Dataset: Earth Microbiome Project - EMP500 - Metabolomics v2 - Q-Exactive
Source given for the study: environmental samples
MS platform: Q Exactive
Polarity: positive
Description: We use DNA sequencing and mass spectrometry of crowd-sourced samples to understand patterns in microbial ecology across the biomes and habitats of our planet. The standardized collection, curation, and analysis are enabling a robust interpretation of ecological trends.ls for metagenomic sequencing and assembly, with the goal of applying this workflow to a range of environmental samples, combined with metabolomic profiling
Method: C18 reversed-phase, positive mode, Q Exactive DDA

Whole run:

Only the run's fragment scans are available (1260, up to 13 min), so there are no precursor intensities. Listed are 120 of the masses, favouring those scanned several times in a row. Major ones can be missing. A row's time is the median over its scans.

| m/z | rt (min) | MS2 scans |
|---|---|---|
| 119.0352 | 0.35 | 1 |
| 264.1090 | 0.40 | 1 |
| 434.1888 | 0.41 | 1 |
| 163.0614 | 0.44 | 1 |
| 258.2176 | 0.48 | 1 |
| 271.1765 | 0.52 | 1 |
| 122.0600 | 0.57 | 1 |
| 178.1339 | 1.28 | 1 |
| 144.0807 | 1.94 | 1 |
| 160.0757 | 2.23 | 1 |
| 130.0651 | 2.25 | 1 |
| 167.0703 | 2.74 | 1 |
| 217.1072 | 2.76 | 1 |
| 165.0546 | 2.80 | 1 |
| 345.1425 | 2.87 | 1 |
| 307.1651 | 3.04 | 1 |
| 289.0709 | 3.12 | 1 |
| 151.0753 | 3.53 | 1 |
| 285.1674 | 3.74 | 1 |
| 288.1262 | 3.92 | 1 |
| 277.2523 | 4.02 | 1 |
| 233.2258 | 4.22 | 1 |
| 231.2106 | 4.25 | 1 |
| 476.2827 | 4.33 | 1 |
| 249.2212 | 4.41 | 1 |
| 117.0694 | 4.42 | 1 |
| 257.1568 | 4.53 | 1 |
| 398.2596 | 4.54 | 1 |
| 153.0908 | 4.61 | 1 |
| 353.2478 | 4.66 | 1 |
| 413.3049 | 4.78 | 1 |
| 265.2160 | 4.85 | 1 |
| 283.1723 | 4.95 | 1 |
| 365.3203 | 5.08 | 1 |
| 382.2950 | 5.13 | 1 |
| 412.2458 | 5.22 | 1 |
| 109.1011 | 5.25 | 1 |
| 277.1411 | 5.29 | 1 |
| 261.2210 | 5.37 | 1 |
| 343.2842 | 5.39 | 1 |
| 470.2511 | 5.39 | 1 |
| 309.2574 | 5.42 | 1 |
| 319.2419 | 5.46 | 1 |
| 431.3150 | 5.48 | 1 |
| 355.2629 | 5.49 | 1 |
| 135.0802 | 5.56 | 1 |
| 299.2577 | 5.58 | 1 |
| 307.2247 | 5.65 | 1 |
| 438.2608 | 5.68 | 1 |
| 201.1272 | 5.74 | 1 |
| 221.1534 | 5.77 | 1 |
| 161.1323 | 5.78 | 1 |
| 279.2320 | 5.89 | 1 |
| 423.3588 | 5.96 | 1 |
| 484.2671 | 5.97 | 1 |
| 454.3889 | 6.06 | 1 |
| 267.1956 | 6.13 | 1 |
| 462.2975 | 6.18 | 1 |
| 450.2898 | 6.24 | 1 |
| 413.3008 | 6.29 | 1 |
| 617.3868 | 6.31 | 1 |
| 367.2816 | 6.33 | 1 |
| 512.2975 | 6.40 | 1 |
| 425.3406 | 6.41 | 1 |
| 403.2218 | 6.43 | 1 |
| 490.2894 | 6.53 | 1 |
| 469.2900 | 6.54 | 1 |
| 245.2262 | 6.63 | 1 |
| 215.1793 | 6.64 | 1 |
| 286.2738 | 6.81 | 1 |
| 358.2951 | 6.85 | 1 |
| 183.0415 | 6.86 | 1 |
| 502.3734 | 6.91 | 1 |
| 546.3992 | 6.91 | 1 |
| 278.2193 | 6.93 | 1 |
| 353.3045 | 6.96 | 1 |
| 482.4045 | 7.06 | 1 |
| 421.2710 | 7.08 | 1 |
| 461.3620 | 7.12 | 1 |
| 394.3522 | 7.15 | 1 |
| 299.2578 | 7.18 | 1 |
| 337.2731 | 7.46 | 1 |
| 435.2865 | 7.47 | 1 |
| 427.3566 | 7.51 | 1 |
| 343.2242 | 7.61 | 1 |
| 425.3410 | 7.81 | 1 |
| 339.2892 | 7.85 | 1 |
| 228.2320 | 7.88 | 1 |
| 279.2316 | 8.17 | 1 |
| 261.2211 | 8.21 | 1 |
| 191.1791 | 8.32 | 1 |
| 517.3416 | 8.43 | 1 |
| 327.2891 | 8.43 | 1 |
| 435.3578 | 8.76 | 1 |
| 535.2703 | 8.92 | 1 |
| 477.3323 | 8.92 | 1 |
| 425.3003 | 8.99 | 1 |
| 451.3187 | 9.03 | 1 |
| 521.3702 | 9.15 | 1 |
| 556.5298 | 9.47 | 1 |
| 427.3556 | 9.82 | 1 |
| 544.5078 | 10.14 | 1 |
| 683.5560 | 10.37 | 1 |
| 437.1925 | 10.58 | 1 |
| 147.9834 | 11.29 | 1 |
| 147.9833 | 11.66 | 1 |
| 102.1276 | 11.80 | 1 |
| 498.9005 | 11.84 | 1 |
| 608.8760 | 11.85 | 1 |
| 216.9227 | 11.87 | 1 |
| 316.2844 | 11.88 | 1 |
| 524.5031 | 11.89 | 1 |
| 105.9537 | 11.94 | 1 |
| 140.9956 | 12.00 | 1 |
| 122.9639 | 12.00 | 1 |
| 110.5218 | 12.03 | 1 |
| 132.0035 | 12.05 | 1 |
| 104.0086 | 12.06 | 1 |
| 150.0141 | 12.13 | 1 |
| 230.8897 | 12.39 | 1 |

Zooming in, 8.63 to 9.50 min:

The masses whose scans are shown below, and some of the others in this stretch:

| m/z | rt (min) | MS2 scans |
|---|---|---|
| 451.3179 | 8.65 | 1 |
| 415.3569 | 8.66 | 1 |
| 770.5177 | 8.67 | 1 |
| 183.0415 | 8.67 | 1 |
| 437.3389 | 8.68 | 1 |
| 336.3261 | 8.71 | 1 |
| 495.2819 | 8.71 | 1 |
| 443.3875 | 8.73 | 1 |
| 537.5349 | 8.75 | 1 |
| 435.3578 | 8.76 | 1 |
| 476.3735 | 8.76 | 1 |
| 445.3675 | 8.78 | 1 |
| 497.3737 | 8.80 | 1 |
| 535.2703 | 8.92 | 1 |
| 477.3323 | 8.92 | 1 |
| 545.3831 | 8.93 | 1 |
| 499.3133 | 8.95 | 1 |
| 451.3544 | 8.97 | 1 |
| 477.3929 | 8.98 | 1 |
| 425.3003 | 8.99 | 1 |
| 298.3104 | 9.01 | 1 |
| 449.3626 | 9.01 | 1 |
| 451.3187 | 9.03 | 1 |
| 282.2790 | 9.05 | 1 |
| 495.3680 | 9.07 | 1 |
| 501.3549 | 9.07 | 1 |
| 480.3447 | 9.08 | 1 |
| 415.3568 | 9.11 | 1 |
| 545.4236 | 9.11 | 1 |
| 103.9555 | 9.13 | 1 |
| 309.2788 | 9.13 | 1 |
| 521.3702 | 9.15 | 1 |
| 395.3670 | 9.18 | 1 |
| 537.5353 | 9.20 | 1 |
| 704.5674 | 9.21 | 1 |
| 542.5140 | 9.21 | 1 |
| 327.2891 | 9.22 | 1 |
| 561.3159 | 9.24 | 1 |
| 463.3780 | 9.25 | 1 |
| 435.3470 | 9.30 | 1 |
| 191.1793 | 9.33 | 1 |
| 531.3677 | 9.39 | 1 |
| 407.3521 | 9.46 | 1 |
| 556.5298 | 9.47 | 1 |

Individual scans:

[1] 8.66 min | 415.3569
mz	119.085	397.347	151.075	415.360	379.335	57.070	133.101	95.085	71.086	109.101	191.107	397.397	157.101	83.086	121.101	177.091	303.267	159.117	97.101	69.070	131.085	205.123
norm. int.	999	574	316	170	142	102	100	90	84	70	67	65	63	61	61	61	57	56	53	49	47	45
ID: The ion is C28H47O2+. Estimated probability 1.00. Likely class: Steroids and steroid derivatives.
Peak formulas, by exact mass: 57.070 = C4H9+; 69.070 = C5H9+; 71.086 = C5H11+; 83.086 = C6H11+; 95.085 = C7H11+; 97.101 = C7H13+; 109.101 = C8H13+; 119.085 = C9H11+; 121.101 = C9H13+; 131.085 = C10H11+; 133.101 = C10H13+; 151.075 = C9H11O2+; 157.101 = C12H13+; 159.117 = C12H15+; 177.091 = C11H13O2+; 191.107 = C12H15O2+; 303.267 = C21H35O+; 379.335 = C28H43+ (2 H2O lost); 397.347 = C28H45O+ (H2O lost); 415.360 = C28H47O2+ (precursor)

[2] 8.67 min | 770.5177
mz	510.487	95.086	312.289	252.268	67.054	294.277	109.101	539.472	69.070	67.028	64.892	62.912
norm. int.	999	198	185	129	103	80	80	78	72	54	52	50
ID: C38H77NO12P+; most likely C38H76NO12P as [M+H]+. No structure assigned. Estimated probability 0.91.
Peak formulas, by exact mass: 67.054 = C5H7+; 69.070 = C5H9+; 95.086 = C7H11+; 109.101 = C8H13+; 252.268 = C17H34N+; 312.289 = C19H38NO2+; 510.487 = C32H64NO3+

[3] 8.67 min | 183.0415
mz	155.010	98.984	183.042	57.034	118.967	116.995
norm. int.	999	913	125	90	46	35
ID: C5H12O5P+; most likely C5H11O5P as [M+H]+. No structure assigned. Estimated probability 0.88.
Possible structures for C5H11O5P [M+H]+ (probability): ethyl oxiran-2-ylmethyl hydrogen phosphate, CCOP(=O)(O)OCC1CO1 (30%); CCOP1(=O)OCC(CO)O1 (in silico) (10%); CCOP1(=O)OCC(O)CO1 (in silico) (3%); something else (57%)
Peak formulas, by exact mass: 57.034 = C3H5O+; 98.984 = H4O4P+ (C5H8O lost); 155.010 = C3H8O5P+ (C2H4 lost); 183.042 = C5H12O5P+ (precursor)

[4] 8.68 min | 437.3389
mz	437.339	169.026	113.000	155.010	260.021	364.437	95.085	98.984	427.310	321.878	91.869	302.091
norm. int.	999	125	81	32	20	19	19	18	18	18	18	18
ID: The ion is C28H46NaO2+. Estimated probability 0.98. Likely class: Steroids and steroid derivatives. This ion alone may not settle the call.
Peak formulas, by exact mass: 95.085 = C7H11+; 169.026 = C9H6NaO2+; 437.339 = C28H46NaO2+ (precursor)

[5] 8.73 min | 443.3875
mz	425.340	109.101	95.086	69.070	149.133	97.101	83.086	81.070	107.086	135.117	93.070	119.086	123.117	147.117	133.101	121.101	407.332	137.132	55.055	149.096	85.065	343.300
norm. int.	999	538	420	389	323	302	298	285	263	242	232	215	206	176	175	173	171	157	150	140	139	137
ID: C30H51O2+; most likely C30H50O2 as [M+H]+. No structure assigned. This scan alone may not settle the call. Estimated probability 0.70.
Peak formulas, by exact mass: 55.055 = C4H7+; 69.070 = C5H9+; 81.070 = C6H9+; 83.086 = C6H11+; 85.065 = C5H9O+; 93.070 = C7H9+; 95.086 = C7H11+; 97.101 = C7H13+; 107.086 = C8H11+; 109.101 = C8H13+; 119.086 = C9H11+; 121.101 = C9H13+; 123.117 = C9H15+; 133.101 = C10H13+; 135.117 = C10H15+; 137.132 = C10H17+; 147.117 = C11H15+; 149.096 = C10H13O+; 149.133 = C11H17+; 343.300 = C24H39O+

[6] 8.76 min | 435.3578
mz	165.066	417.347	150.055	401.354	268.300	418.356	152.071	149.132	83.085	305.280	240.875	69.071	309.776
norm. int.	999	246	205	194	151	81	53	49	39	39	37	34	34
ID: C26H47N2O3+; most likely C26H46N2O3 as [M+H]+. No structure assigned. Estimated probability 0.98.
Possible structures for C26H46N2O3 [M+H]+ (probability): CCCCCCCCCCCCCCCCCC[N+]([O-])=Cc1c(CO)cnc(C)c1O (in silico) (7%); CCCCCCCCCCCCCCCCCCNCC(O)c1ccc([N+](=O)[O-])cc1 (in silico) (4%); something else (89%)
Peak formulas, by exact mass: 149.132 = C11H17+; 150.055 = C8H8NO2+; 152.071 = C8H10NO2+; 165.066 = C8H9N2O2+; 268.300 = C18H38N+; 417.347 = C26H45N2O2+ (H2O lost)

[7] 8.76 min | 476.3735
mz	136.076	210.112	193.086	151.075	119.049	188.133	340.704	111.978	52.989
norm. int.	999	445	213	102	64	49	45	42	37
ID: The ion is C29H50NO4+. Estimated probability 1.00. Likely class: Carboxylic acids and derivatives.
Peak formulas, by exact mass: 119.049 = C8H7O+; 136.076 = C8H10NO+; 151.075 = C9H11O2+; 193.086 = C11H13O3+; 210.112 = C11H16NO3+

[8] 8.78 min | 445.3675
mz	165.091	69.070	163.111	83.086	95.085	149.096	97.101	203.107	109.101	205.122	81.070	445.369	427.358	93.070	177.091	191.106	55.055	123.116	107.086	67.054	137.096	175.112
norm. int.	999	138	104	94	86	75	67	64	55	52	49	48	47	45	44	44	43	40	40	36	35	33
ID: The ion is C29H49O3+. Estimated probability 1.00. Likely class: Prenol lipids.
Peak formulas, by exact mass: 55.055 = C4H7+; 69.070 = C5H9+; 81.070 = C6H9+; 83.086 = C6H11+; 93.070 = C7H9+; 95.085 = C7H11+; 97.101 = C7H13+; 109.101 = C8H13+; 123.116 = C9H15+; 149.096 = C10H13O+; 163.111 = C11H15O+; 165.091 = C10H13O2+; 177.091 = C11H13O2+; 191.106 = C12H15O2+; 203.107 = C13H15O2+; 205.122 = C13H17O2+; 427.358 = C29H47O2+ (H2O lost); 445.369 = C29H49O3+ (precursor)

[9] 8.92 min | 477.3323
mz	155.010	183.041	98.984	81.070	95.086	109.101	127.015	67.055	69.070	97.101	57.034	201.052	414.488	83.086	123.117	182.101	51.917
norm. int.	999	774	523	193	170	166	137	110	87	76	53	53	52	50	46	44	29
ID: Small ions: 109.101 C8H13+, 97.101 C7H13+, 95.086 C7H11+, 81.070 C6H9+, 69.070 C5H9+, 67.055 C5H7+. Formula candidates: C25H50O6P+, score 0.18.

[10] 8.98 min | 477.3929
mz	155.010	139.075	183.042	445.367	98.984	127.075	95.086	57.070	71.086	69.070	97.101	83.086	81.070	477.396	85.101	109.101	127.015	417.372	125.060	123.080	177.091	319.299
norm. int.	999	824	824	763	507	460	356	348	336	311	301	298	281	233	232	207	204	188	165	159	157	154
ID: The ion is C30H53O4+. Estimated probability 0.98.
Peak formulas, by exact mass: 57.070 = C4H9+; 69.070 = C5H9+; 71.086 = C5H11+; 81.070 = C6H9+; 83.086 = C6H11+; 85.101 = C6H13+; 95.086 = C7H11+; 97.101 = C7H13+; 109.101 = C8H13+; 123.080 = C8H11O+; 125.060 = C7H9O2+; 127.075 = C7H11O2+; 139.075 = C8H11O2+; 177.091 = C11H13O2+; 319.299 = C22H39O+; 417.372 = C28H49O2+ (C2H4O2 lost); 445.367 = C29H49O3+ (CH4O lost); 477.396 = C30H53O4+ (precursor)

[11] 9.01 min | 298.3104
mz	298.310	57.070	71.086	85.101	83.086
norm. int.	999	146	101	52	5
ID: The ion is C19H40NO+. Estimated probability 1.00.
Peak formulas, by exact mass: 57.070 = C4H9+; 71.086 = C5H11+; 85.101 = C6H13+; 298.310 = C19H40NO+ (precursor)

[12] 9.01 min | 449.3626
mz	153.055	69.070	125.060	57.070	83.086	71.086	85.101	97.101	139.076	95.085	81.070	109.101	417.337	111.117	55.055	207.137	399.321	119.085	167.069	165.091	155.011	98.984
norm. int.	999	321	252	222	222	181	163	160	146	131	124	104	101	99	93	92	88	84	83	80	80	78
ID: Ion formula probably C28H49O4+. Estimated probability 0.54.
Peak formulas, by exact mass: 55.055 = C4H7+; 57.070 = C4H9+; 69.070 = C5H9+; 71.086 = C5H11+; 81.070 = C6H9+; 83.086 = C6H11+; 85.101 = C6H13+; 95.085 = C7H11+; 97.101 = C7H13+; 109.101 = C8H13+; 111.117 = C8H15+; 119.085 = C9H11+; 125.060 = C7H9O2+; 139.076 = C8H11O2+; 153.055 = C8H9O3+; 165.091 = C10H13O2+; 167.069 = C9H11O3+; 207.137 = C13H19O2+; 417.337 = C27H45O3+ (CH4O lost)

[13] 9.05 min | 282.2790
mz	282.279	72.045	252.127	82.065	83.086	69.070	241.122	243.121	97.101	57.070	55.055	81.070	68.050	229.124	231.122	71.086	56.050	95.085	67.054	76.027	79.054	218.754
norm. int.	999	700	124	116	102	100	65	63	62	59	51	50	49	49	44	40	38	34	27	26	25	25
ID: C18H36NO+; most likely C18H35NO as [M+H]+. No structure assigned. Estimated probability 0.89.
Possible structures for C18H35NO [M+H]+ (probability): CCCCCCCCCCCCCCCC=CC=NO (in silico) (16%); something else (84%)
Peak formulas, by exact mass: 55.055 = C4H7+; 56.050 = C3H6N+; 57.070 = C4H9+; 68.050 = C4H6N+; 69.070 = C5H9+; 71.086 = C5H11+; 72.045 = C3H6NO+; 81.070 = C6H9+; 82.065 = C5H8N+; 83.086 = C6H11+; 95.085 = C7H11+; 97.101 = C7H13+; 282.279 = C18H36NO+ (precursor)

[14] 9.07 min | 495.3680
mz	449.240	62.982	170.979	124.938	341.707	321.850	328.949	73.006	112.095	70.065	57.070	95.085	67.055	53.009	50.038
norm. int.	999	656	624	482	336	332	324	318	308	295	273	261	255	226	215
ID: Small ions: 95.085 C7H11+, 70.065 C4H8N+, 67.055 C5H7+, 57.070 C4H9+.

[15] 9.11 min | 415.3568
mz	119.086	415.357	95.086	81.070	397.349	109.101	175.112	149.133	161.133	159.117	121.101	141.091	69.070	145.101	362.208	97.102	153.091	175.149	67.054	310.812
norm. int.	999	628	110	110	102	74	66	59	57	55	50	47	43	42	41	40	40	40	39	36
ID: The ion is C28H47O2+. Estimated probability 1.00.
Peak formulas, by exact mass: 69.070 = C5H9+; 81.070 = C6H9+; 95.086 = C7H11+; 97.102 = C7H13+; 109.101 = C8H13+; 119.086 = C9H11+; 121.101 = C9H13+; 141.091 = C8H13O2+; 145.101 = C11H13+; 149.133 = C11H17+; 159.117 = C12H15+; 161.133 = C12H17+; 175.112 = C12H15O+; 415.357 = C28H47O2+ (precursor)

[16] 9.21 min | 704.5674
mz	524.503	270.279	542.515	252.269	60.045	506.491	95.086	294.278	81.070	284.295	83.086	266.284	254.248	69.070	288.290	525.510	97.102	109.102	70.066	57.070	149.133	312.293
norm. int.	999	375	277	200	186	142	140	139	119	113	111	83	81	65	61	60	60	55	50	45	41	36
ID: C39H78NO9+; most likely C39H77NO9 as [M+H]+. No structure assigned. Estimated probability 0.96. Likely class: Sphingolipids.
Peak formulas, by exact mass: 57.070 = C4H9+; 60.045 = C2H6NO+; 69.070 = C5H9+; 70.066 = C4H8N+; 81.070 = C6H9+; 83.086 = C6H11+; 95.086 = C7H11+; 97.102 = C7H13+; 109.102 = C8H13+; 149.133 = C11H17+; 252.269 = C17H34N+; 254.248 = C16H32NO+; 266.284 = C18H36N+; 270.279 = C17H36NO+; 284.295 = C18H38NO+; 288.290 = C17H38NO2+; 506.491 = C33H64NO2+; 524.503 = C33H66NO3+; 542.515 = C33H68NO4+

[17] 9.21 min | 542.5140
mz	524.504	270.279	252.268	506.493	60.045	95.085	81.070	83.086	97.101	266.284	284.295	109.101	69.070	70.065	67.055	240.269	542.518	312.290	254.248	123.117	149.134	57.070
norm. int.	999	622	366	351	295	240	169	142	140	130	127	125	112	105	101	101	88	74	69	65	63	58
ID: The ion is C33H68NO4+. Estimated probability 1.00. Likely class: Sphingolipids.
Peak formulas, by exact mass: 57.070 = C4H9+; 60.045 = C2H6NO+; 67.055 = C5H7+; 69.070 = C5H9+; 70.065 = C4H8N+; 81.070 = C6H9+; 83.086 = C6H11+; 95.085 = C7H11+; 97.101 = C7H13+; 109.101 = C8H13+; 123.117 = C9H15+; 240.269 = C16H34N+; 252.268 = C17H34N+; 254.248 = C16H32NO+; 266.284 = C18H36N+; 270.279 = C17H36NO+; 284.295 = C18H38NO+; 312.290 = C19H38NO2+; 506.493 = C33H64NO2+ (2 H2O lost); 524.504 = C33H66NO3+ (H2O lost); 542.518 = C33H68NO4+ (precursor)

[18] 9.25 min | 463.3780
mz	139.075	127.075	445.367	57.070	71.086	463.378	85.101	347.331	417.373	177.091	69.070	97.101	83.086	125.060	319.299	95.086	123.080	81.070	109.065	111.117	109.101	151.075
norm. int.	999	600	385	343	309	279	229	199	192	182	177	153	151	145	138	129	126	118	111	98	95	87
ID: The ion is C29H51O4+. Estimated probability 0.98.
Peak formulas, by exact mass: 57.070 = C4H9+; 69.070 = C5H9+; 71.086 = C5H11+; 81.070 = C6H9+; 83.086 = C6H11+; 85.101 = C6H13+; 95.086 = C7H11+; 97.101 = C7H13+; 109.065 = C7H9O+; 109.101 = C8H13+; 111.117 = C8H15+; 123.080 = C8H11O+; 125.060 = C7H9O2+; 127.075 = C7H11O2+; 139.075 = C8H11O2+; 151.075 = C9H11O2+; 177.091 = C11H13O2+; 319.299 = C22H39O+; 347.331 = C24H43O+; 417.373 = C28H49O2+ (CH2O2 lost); 445.367 = C29H49O3+ (H2O lost); 463.378 = C29H51O4+ (precursor)

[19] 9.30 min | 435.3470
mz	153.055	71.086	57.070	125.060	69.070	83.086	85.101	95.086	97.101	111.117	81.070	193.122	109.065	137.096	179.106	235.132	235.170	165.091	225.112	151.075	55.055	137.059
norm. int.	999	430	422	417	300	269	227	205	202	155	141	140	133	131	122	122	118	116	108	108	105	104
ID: The ion is C27H47O4+. Estimated probability 0.98.
Peak formulas, by exact mass: 55.055 = C4H7+; 57.070 = C4H9+; 69.070 = C5H9+; 71.086 = C5H11+; 81.070 = C6H9+; 83.086 = C6H11+; 85.101 = C6H13+; 95.086 = C7H11+; 97.101 = C7H13+; 109.065 = C7H9O+; 111.117 = C8H15+; 125.060 = C7H9O2+; 137.059 = C8H9O2+; 137.096 = C9H13O+; 151.075 = C9H11O2+; 153.055 = C8H9O3+; 165.091 = C10H13O2+; 179.106 = C11H15O2+; 193.122 = C12H17O2+; 225.112 = C12H17O4+; 235.132 = C14H19O3+; 235.170 = C15H23O2+

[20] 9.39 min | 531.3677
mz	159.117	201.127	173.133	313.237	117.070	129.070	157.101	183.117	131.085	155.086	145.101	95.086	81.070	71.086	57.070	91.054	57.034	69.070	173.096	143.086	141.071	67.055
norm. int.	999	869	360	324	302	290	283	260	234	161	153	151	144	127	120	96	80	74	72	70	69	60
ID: Formula only (level 4): ion C32H51O6+; adduct uncertain.
Peak formulas, by exact mass: 57.034 = C3H5O+; 57.070 = C4H9+; 67.055 = C5H7+; 69.070 = C5H9+; 71.086 = C5H11+; 81.070 = C6H9+; 91.054 = C7H7+; 95.086 = C7H11+; 117.070 = C9H9+; 129.070 = C10H9+; 131.085 = C10H11+; 141.071 = C11H9+; 143.086 = C11H11+; 145.101 = C11H13+; 155.086 = C12H11+; 157.101 = C12H13+; 159.117 = C12H15+; 173.096 = C12H13O+; 173.133 = C13H17+; 183.117 = C14H15+; 201.127 = C14H17O+; 313.237 = C18H33O4+

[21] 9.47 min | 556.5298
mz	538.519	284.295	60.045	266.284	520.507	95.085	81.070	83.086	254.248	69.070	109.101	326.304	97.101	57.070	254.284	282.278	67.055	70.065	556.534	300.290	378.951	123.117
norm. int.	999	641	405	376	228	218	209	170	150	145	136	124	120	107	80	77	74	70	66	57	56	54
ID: C34H70NO4+; most likely C34H69NO4 as [M+H]+. No structure assigned. Estimated probability 0.96. Likely class: Sphingolipids.
Peak formulas, by exact mass: 57.070 = C4H9+; 60.045 = C2H6NO+; 67.055 = C5H7+; 69.070 = C5H9+; 70.065 = C4H8N+; 81.070 = C6H9+; 83.086 = C6H11+; 95.085 = C7H11+; 97.101 = C7H13+; 109.101 = C8H13+; 123.117 = C9H15+; 254.248 = C16H32NO+; 254.284 = C17H36N+; 266.284 = C18H36N+; 284.295 = C18H38NO+; 300.290 = C18H38NO2+; 326.304 = C20H40NO2+; 520.507 = C34H66NO2+ (2 H2O lost); 538.519 = C34H68NO3+ (H2O lost); 556.534 = C34H70NO4+ (precursor)

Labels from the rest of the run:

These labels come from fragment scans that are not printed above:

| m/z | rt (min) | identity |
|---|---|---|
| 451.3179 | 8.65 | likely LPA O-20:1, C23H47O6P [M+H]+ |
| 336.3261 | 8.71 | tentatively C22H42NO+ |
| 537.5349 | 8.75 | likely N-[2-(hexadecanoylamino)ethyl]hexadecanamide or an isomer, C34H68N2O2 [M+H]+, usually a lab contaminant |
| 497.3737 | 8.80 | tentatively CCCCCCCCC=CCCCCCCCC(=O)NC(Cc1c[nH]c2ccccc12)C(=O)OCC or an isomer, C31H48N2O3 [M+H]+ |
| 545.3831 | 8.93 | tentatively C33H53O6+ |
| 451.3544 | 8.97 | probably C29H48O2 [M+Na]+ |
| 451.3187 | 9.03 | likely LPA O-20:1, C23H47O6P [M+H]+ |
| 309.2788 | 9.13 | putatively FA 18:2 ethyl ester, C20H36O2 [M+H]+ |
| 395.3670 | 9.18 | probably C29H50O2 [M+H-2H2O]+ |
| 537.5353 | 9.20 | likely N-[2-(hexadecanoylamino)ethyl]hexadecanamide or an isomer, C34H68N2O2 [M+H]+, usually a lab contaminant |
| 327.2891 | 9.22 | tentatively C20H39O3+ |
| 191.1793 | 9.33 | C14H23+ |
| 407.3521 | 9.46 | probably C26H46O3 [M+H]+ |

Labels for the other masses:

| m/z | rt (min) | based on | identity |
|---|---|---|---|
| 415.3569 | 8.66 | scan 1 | C28H47O2+ |
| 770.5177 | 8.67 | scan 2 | probably C38H76NO12P [M+H]+ |
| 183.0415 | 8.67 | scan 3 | probably C5H11O5P [M+H]+ |
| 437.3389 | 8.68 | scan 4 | probably C28H46NaO2+ |
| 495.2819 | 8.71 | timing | probably [M+2Na-H]+ of the molecule that gives 451.3179 (likely LPA O-20:1) |
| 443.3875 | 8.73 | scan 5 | probably C30H50O2 [M+H]+ |
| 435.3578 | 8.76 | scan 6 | probably C26H46N2O3 [M+H]+ |
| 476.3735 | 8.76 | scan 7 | C29H50NO4+ |
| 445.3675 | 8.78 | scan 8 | C29H49O3+ |
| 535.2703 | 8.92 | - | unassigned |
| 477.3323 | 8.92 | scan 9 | unassigned |
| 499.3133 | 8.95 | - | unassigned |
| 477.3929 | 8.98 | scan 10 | C30H53O4+ |
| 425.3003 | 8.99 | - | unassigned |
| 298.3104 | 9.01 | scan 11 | C19H40NO+ |
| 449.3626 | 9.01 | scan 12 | tentatively C28H49O4+ |
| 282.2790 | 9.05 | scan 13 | probably C18H35NO [M+H]+ |
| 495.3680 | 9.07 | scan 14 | unassigned |
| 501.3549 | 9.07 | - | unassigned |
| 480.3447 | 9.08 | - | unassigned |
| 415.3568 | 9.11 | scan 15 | C28H47O2+ |
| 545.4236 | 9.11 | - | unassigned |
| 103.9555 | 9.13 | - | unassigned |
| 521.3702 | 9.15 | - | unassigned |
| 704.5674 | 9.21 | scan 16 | probably C39H77NO9 [M+H]+ |
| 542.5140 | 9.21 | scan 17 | C33H68NO4+ |
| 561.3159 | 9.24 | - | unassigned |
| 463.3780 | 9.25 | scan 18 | C29H51O4+ |
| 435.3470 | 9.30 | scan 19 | C27H47O4+ |
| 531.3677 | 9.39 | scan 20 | C32H51O6+ |
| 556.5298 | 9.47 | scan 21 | probably C34H69NO4 [M+H]+ |

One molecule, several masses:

- At 8.65 min, 2 masses probably come from one molecule, likely LPA O-20:1 (C23H47O6P): 451.3179 [M+H]+ and 495.2819 [M+2Na-H]+.